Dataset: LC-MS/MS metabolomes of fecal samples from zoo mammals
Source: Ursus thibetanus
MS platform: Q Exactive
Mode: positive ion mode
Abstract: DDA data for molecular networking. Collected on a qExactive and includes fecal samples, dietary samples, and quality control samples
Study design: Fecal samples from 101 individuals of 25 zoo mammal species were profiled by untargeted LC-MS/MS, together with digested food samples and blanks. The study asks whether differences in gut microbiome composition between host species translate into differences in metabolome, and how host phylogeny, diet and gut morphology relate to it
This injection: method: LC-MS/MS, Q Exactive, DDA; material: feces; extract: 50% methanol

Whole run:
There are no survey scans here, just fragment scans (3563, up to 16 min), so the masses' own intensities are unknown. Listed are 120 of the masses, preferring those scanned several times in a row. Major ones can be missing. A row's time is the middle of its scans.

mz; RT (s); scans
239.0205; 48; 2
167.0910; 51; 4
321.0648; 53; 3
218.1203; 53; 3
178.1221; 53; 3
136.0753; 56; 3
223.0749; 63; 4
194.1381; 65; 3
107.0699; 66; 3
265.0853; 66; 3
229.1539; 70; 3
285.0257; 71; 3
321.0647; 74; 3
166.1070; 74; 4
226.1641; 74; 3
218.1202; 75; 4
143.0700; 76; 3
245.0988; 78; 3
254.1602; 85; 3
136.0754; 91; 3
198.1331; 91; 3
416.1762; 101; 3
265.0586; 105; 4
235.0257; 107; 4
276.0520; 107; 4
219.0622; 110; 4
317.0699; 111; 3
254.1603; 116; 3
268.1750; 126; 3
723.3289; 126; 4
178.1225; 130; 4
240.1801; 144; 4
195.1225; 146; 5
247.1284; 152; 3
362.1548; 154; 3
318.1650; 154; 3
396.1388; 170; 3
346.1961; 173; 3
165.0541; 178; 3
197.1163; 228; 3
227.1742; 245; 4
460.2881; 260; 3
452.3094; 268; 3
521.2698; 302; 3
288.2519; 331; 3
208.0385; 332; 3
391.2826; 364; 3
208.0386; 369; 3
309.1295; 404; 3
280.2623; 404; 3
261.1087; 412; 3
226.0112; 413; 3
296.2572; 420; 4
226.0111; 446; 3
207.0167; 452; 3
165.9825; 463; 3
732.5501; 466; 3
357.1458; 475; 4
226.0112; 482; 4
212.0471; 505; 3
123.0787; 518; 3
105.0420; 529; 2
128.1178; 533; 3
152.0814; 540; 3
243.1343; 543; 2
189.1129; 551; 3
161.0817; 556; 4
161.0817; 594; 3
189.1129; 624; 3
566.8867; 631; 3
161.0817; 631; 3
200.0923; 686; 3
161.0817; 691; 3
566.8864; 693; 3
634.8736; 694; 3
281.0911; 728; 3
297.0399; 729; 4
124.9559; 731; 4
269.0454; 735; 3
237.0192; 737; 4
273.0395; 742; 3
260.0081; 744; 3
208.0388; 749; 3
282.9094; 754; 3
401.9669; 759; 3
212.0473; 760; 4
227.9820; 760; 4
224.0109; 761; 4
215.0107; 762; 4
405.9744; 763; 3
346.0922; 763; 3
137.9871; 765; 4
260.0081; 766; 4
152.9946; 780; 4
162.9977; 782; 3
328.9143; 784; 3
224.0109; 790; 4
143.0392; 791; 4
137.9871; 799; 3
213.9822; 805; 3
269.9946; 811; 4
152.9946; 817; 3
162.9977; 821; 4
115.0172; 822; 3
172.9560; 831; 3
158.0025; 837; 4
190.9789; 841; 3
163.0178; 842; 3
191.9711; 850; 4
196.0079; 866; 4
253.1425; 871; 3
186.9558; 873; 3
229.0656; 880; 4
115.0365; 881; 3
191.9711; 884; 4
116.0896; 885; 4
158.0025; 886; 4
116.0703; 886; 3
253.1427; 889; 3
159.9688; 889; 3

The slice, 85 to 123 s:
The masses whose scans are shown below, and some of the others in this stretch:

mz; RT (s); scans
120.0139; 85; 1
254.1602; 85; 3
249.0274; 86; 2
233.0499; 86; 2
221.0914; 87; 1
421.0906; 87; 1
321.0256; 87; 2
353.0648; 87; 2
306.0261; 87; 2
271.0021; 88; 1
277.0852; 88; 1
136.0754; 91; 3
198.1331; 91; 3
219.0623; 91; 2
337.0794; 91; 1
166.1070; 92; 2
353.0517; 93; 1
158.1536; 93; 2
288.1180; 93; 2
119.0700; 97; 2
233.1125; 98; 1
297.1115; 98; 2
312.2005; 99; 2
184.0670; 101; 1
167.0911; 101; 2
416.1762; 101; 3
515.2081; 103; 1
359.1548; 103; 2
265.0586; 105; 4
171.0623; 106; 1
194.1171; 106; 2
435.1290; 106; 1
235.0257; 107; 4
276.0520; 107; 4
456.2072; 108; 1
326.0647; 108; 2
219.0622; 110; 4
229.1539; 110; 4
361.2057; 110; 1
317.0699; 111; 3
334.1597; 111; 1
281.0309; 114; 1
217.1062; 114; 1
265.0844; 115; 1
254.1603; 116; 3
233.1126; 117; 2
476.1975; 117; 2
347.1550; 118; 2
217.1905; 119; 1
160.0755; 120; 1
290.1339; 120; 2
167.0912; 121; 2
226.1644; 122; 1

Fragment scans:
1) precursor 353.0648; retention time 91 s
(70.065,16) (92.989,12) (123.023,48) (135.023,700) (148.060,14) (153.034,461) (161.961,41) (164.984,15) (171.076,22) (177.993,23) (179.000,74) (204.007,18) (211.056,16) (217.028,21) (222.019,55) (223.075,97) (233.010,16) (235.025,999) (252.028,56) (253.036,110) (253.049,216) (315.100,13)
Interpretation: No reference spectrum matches. Formula: undetermined.

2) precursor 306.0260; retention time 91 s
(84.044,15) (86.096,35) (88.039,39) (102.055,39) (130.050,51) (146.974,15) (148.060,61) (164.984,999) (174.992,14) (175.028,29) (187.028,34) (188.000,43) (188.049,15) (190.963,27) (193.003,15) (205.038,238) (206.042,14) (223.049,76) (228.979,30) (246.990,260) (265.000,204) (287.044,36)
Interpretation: Reads as iron adduct ion (FeC10H15N2O4Na+). (p = 0.63)

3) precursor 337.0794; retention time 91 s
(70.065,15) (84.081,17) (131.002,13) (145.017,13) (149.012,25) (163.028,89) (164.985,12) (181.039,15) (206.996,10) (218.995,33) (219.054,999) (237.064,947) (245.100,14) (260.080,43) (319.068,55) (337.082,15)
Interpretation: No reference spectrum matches. Ranked ion formulas (unconfirmed): C10H17N4O7S+, score 0.44.

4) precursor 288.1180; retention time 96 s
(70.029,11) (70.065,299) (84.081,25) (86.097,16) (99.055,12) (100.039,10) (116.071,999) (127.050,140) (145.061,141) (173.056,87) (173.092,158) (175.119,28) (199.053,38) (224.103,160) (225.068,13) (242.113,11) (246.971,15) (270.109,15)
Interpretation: Likely formula C11H17N3O6 ([M+H]+, ion C11H18N3O6+). (p = 1.00).
Annotated peaks:
  224.103: C10H14N3O3+ (loss of CH2O2 + H2O)
  173.092: C7H13N2O3+
  173.056: C6H9N2O4+
  145.061: C5H9N2O3+
  127.050: C5H7N2O2+
  116.071: C5H10NO2+
  70.065: C4H8N+
Structure candidates for C11H17N3O6 [M+H]+, most likely first:
  Asp-Gly-Pro, NC(CC(=O)O)C(=O)NCC(=O)N1CCCC1C(=O)O: 0.27
  NC(CC(=O)NCC(=O)N1CCCC1C(=O)O)C(=O)O (in silico): 0.09
  other: 0.64

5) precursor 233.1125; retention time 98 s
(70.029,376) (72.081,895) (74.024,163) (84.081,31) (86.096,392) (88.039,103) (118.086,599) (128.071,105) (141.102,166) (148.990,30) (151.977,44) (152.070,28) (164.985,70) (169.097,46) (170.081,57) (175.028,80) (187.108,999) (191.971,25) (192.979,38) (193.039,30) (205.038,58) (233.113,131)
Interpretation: Likely formula C9H16N2O5 ([M+H]+, ion C9H17N2O5+). (p = 0.97).
Annotated peaks:
  233.113: precursor
  187.108: C8H15N2O3+ (loss of CH2O2)
  170.081: C8H12NO3+ (loss of CH5NO2)
  169.097: C8H13N2O2+ (loss of CH2O2 + H2O)
  141.102: C7H13N2O+ (loss of C2H4O4)
  128.071: C6H10NO2+
  118.086: C5H12NO2+
  88.039: C3H6NO2+
  86.096: C5H12N+
  74.024: C2H4NO2+
  72.081: C4H10N+
  70.029: C3H4NO+
Structure candidates for C9H16N2O5 [M+H]+, most likely first:
  CC(C)C(NC(=O)CC(N)C(=O)O)C(=O)O: 0.46
  Aspartyl-Valine, CC(C)C(NC(=O)C(N)CC(=O)O)C(=O)O: 0.17
  other: 0.37

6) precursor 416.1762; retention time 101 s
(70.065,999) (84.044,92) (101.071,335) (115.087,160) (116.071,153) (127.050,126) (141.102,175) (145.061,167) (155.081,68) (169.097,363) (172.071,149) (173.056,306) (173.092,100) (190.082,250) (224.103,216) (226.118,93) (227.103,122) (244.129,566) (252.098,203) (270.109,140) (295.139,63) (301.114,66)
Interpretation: Likely formula C16H25N5O8 ([M+H]+, ion C16H26N5O8+). (p = 0.99).
Annotated peaks:
  301.114: C11H17N4O6+
  270.109: C11H16N3O5+
  252.098: C11H14N3O4+
  244.129: C10H18N3O4+
  227.103: C10H15N2O4+
  226.118: C10H16N3O3+
  224.103: C10H14N3O3+
  190.082: C6H12N3O4+
  173.092: C7H13N2O3+
  173.056: C6H9N2O4+
  172.071: C6H10N3O3+
  169.097: C8H13N2O2+
  155.081: C7H11N2O2+
  145.061: C5H9N2O3+
  141.102: C7H13N2O+
  127.050: C5H7N2O2+
  116.071: C5H10NO2+
  115.087: C5H11N2O+
  101.071: C4H9N2O+
  84.044: C4H6NO+
  70.065: C4H8N+
Structure candidates for C16H25N5O8 [M+H]+, most likely first:
  CC(NC(=O)C1CCCN1C(=O)CNC(=O)C(N)CC(=O)O)C(=O)NCC(=O)O (in silico): 0.17
  other: 0.83

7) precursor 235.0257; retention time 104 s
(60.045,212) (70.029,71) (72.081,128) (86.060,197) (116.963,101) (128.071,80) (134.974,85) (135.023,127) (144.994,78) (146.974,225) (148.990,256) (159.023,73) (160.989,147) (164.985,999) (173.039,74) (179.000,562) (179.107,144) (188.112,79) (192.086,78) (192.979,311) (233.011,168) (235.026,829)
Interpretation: Reads as iron adduct ion (FeC7H15O5+). This scan alone may not settle the call. (p = 0.92)

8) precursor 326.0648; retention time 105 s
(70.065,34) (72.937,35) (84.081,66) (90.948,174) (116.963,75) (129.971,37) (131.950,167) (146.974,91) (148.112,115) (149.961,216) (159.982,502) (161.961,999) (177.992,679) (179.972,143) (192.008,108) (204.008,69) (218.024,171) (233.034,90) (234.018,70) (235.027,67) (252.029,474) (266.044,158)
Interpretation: Reads as iron adduct ion (FeC10H22O8+). (p = 0.85)

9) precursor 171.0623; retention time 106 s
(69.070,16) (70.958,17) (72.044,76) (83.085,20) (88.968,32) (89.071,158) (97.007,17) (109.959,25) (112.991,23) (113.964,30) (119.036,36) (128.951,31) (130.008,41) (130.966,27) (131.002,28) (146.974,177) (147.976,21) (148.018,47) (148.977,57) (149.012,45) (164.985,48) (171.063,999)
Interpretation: Ion formula probably C6H12NaO4+. Another ion of the same compound would help confirm this.

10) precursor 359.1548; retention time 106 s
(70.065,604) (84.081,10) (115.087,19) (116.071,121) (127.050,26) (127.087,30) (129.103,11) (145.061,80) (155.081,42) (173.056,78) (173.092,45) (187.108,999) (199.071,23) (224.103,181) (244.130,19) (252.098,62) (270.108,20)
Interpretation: Likely formula C14H22N4O7 ([M+H]+, ion C14H23N4O7+). (p = 1.00). Likely class: Polypeptides.
Annotated peaks:
  252.098: C11H14N3O4+
  224.103: C10H14N3O3+
  187.108: C8H15N2O3+
  173.092: C7H13N2O3+
  173.056: C6H9N2O4+
  155.081: C7H11N2O2+
  145.061: C5H9N2O3+
  116.071: C5H10NO2+
  70.065: C4H8N+
Structure candidates for C14H22N4O7 [M+H]+, most likely first:
  CC(NC(=O)C1CCCN1C(=O)CNC(=O)C(N)CC(=O)O)C(=O)O (in silico): 0.20
  other: 0.80

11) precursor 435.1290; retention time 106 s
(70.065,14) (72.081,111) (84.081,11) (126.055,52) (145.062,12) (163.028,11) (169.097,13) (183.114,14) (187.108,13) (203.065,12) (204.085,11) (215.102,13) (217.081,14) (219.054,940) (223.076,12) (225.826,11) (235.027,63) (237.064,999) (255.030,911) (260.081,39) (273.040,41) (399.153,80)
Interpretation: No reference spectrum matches. Formula: undetermined. Small ions: 126.055 C6H8NO2+, 72.081 C4H10N+.

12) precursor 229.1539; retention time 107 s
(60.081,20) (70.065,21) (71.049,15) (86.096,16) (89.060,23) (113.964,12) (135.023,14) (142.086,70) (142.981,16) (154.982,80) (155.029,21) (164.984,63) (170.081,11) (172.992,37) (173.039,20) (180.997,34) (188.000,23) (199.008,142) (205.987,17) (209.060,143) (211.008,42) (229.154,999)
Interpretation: The ion is C11H21N2O3+. This scan alone may not settle the call.

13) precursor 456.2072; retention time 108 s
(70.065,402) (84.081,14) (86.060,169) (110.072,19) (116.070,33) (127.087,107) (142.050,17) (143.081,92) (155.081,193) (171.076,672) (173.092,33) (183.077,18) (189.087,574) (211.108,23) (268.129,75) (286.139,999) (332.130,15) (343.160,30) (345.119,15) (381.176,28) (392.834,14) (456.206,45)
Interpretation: Likely formula C19H29N5O8 ([M+H]+, ion C19H30N5O8+). This scan alone may not settle the call. (p = 0.92).
Annotated peaks:
  456.206: precursor
  286.139: C12H20N3O5+
  268.129: C12H18N3O4+
  189.087: C7H13N2O4+
  171.076: C7H11N2O3+
  155.081: C7H11N2O2+
  143.081: C6H11N2O2+
  127.087: C6H11N2O+
  86.060: C4H8NO+
  70.065: C4H8N+

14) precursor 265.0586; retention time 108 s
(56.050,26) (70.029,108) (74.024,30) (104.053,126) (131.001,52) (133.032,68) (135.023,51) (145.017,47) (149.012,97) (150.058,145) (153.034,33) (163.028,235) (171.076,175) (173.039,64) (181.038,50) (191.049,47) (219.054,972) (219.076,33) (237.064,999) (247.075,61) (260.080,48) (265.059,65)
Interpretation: Reads as calcium adduct ion (CaC8H17O7+). (p = 0.57)

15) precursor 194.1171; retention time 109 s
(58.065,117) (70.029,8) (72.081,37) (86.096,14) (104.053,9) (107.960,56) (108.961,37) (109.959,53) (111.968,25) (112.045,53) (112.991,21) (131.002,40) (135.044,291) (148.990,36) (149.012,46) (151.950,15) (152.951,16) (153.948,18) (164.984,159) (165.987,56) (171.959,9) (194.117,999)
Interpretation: Ion formula probably C11H16NO2+.

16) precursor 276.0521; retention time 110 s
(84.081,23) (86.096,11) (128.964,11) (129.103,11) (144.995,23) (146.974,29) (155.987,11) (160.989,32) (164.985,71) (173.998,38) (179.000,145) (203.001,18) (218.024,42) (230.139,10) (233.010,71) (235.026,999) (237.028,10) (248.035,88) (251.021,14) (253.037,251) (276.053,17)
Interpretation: Likely metal adduct ion. (p = 0.54)

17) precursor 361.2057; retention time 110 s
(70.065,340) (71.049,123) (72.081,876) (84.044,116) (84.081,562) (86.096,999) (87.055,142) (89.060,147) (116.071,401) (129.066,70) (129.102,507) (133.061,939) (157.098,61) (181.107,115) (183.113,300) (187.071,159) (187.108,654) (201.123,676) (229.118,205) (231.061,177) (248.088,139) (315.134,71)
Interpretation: Likely formula C15H28N4O6 ([M+H]+, ion C15H29N4O6+). This scan alone may not settle the call. (p = 0.86).
Annotated peaks:
  248.088: C8H14N3O6+
  231.061: C8H11N2O6+
  229.118: C10H17N2O4+
  201.123: C9H17N2O3+
  187.108: C8H15N2O3+
  187.071: C7H11N2O4+
  183.113: C9H15N2O2+
  181.107: C7H17O5+
  157.098: C7H13N2O2+
  133.061: C4H9N2O3+
  129.102: C6H13N2O+
  129.066: C5H9N2O2+
  116.071: C5H10NO2+
  89.060: C4H9O2+
  87.055: C3H7N2O+
  86.096: C5H12N+
  84.081: C5H10N+
  84.044: C4H6NO+
  72.081: C4H10N+
  71.049: C4H7O+
  70.065: C4H8N+
Structure candidates for C15H28N4O6 [M+H]+, most likely first:
  CC(NC(=O)C(C)NC(=O)C(N)C(C)C)C(=O)NC(C(=O)O)C(C)O: 0.04
  CC(N)C(=O)NC(C(=O)NC(C)C(=O)NC(C(=O)O)C(C)O)C(C)C: 0.04
  CC(C)CC(N)C(=O)NCC(=O)NC(C)C(=O)NC(C(=O)O)C(C)O (in silico): 0.04
  other: 0.88

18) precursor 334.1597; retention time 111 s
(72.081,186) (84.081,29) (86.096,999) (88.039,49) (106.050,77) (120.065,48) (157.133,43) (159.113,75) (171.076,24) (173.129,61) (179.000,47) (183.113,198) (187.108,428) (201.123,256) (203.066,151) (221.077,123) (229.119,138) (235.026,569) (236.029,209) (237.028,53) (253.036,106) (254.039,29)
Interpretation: [M+H]+ of C13H23N3O7; a weak lead is Leu-Asp-Ser, CC(C)CC(N)C(=O)NC(CC(=O)O)C(=O)NC(CO)C(=O)O or something close to it. (p = 0.50).
Annotated peaks:
  229.119: C10H17N2O4+
  221.077: C7H13N2O6+
  203.066: C7H11N2O5+
  201.123: C9H17N2O3+
  187.108: C8H15N2O3+
  183.113: C9H15N2O2+
  173.129: C8H17N2O2+
  159.113: C7H15N2O2+
  157.133: C8H17N2O+
  120.065: C4H10NO3+
  106.050: C3H8NO3+
  88.039: C3H6NO2+
  86.096: C5H12N+
  72.081: C4H10N+
Structure candidates for C13H23N3O7 [M+H]+, most likely first:
  Leu-Asp-Ser, CC(C)CC(N)C(=O)NC(CC(=O)O)C(=O)NC(CO)C(=O)O: 0.23
  other: 0.77

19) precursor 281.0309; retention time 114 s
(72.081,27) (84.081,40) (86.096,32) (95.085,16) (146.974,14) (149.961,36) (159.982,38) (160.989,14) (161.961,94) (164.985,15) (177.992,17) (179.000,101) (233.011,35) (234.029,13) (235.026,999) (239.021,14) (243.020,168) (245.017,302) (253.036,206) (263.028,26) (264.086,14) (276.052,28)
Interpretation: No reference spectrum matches. Formula: undetermined. Precursor loses CO to 253.036, CH2O2 to 235.026.

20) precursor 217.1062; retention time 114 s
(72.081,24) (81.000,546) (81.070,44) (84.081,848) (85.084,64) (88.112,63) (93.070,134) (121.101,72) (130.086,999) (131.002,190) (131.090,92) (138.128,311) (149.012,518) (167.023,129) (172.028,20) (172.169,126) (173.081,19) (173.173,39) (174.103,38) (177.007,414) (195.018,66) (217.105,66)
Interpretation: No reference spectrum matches. Formula: undetermined. Small ions: 138.128 C9H16N+, 93.070 C7H9+, 84.081 C5H10N+.

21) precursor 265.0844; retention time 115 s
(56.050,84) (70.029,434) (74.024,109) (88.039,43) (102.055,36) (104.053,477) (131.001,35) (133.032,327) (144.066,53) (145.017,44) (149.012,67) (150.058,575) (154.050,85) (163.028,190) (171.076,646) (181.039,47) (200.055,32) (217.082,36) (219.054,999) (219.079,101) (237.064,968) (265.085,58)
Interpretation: The ion is C9H17N2O5S+. (p = 1.00).
Annotated peaks:
  265.085: precursor
  219.079: C8H15N2O3S+ (loss of CH2O2)
  171.076: C7H11N2O3+ (loss of C2H6O2S)
  154.050: C7H8NO3+
  150.058: C5H12NO2S+
  144.066: C6H10NO3+
  133.032: C5H9O2S+
  104.053: C4H10NS+
  88.039: C3H6NO2+
  74.024: C2H4NO2+
  70.029: C3H4NO+
  56.050: C3H6N+

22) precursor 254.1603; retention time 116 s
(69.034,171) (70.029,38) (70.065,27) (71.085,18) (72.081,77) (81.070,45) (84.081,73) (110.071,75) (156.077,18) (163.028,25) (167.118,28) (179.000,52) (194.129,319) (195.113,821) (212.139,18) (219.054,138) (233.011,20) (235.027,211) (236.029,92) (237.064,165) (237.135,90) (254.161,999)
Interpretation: Likely formula C11H19N5O2 ([M+H]+, ion C11H20N5O2+). (p = 0.92).
Annotated peaks:
  254.161: precursor
  237.135: C11H17N4O2+ (loss of NH3)
  195.113: C10H15N2O2+ (loss of CH5N3)
  194.129: C10H16N3O+ (loss of CH4N2O)
  110.071: C5H8N3+
  84.081: C5H10N+
  81.070: C6H9+
  72.081: C4H10N+
  70.029: C3H4NO+
  69.034: C4H5O+
Structure candidates for C11H19N5O2 [M+H]+, most likely first:
  Verpacamide A, NC(N)=NCCCC1NC(=O)C2CCCN2C1=O: 0.28
  other: 0.72

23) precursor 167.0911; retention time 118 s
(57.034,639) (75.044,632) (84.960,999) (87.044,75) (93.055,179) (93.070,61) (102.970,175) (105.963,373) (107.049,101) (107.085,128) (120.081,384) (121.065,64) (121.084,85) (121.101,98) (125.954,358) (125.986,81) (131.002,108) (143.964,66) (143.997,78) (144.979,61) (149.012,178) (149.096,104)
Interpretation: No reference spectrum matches. Formula: undetermined. Small ions: 93.055 C3H9O3+, 75.044 C3H7O2+.

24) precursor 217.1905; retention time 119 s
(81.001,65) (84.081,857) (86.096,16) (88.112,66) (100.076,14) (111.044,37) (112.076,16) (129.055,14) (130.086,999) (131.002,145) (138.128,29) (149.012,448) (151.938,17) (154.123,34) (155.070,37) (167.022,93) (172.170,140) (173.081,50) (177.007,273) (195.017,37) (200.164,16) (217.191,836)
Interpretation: Likely formula C11H24N2O2 ([M+H]+, ion C11H25N2O2+). (p = 0.97). Likely class: Carboxylic acids and derivatives.
Annotated peaks:
  217.191: precursor
  172.170: C10H22NO+ (loss of CH3NO)
  130.086: C6H12NO2+ (loss of C5H13N)
  88.112: C5H14N+
  84.081: C5H10N+
Structure candidates for C11H24N2O2 [M+H]+, most likely first:
  CCCC(C)NC(CCCCN)C(=O)O: 0.28
  2-amino-6-(pentan-2-ylamino)hexanoic acid, CCCC(C)NCCCCC(N)C(=O)O: 0.20
  other: 0.52

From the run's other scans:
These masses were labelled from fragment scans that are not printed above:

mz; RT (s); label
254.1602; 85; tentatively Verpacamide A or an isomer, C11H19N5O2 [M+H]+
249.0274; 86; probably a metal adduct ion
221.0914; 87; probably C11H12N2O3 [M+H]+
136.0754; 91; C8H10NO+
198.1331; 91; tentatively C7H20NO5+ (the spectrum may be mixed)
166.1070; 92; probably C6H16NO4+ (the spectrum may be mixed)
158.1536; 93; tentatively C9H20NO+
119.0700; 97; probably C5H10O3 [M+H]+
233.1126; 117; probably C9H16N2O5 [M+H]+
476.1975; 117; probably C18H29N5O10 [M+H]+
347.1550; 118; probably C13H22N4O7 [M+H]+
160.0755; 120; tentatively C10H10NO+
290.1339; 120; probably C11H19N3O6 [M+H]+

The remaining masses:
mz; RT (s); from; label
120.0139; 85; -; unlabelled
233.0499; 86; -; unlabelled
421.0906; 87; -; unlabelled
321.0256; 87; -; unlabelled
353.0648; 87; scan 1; unlabelled
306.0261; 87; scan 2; probably an iron adduct ion
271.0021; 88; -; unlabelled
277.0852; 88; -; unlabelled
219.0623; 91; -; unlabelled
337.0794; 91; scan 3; unlabelled
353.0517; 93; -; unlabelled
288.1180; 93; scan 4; probably C11H17N3O6 [M+H]+
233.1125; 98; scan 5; probably C9H16N2O5 [M+H]+
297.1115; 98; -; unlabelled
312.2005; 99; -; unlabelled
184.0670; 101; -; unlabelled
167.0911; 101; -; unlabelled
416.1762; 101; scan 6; probably C16H25N5O8 [M+H]+
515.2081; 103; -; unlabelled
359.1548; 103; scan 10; probably C14H22N4O7 [M+H]+
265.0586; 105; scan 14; probably a calcium adduct ion
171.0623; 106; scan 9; tentatively C6H12NaO4+
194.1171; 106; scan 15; tentatively C11H16NO2+
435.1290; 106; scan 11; unlabelled
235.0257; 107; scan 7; probably an iron adduct ion
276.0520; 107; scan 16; probably a metal adduct ion
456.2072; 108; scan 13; probably C19H29N5O8 [M+H]+
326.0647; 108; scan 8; probably an iron adduct ion
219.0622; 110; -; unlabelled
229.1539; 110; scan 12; probably C11H21N2O3+
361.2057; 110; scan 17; probably C15H28N4O6 [M+H]+
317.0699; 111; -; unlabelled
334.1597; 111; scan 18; tentatively Leu-Asp-Ser or an isomer, C13H23N3O7 [M+H]+
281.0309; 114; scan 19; unlabelled
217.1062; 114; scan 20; unlabelled
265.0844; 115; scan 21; C9H17N2O5S+
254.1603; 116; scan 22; probably C11H19N5O2 [M+H]+
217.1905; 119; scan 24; probably C11H24N2O2 [M+H]+
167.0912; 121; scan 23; unlabelled
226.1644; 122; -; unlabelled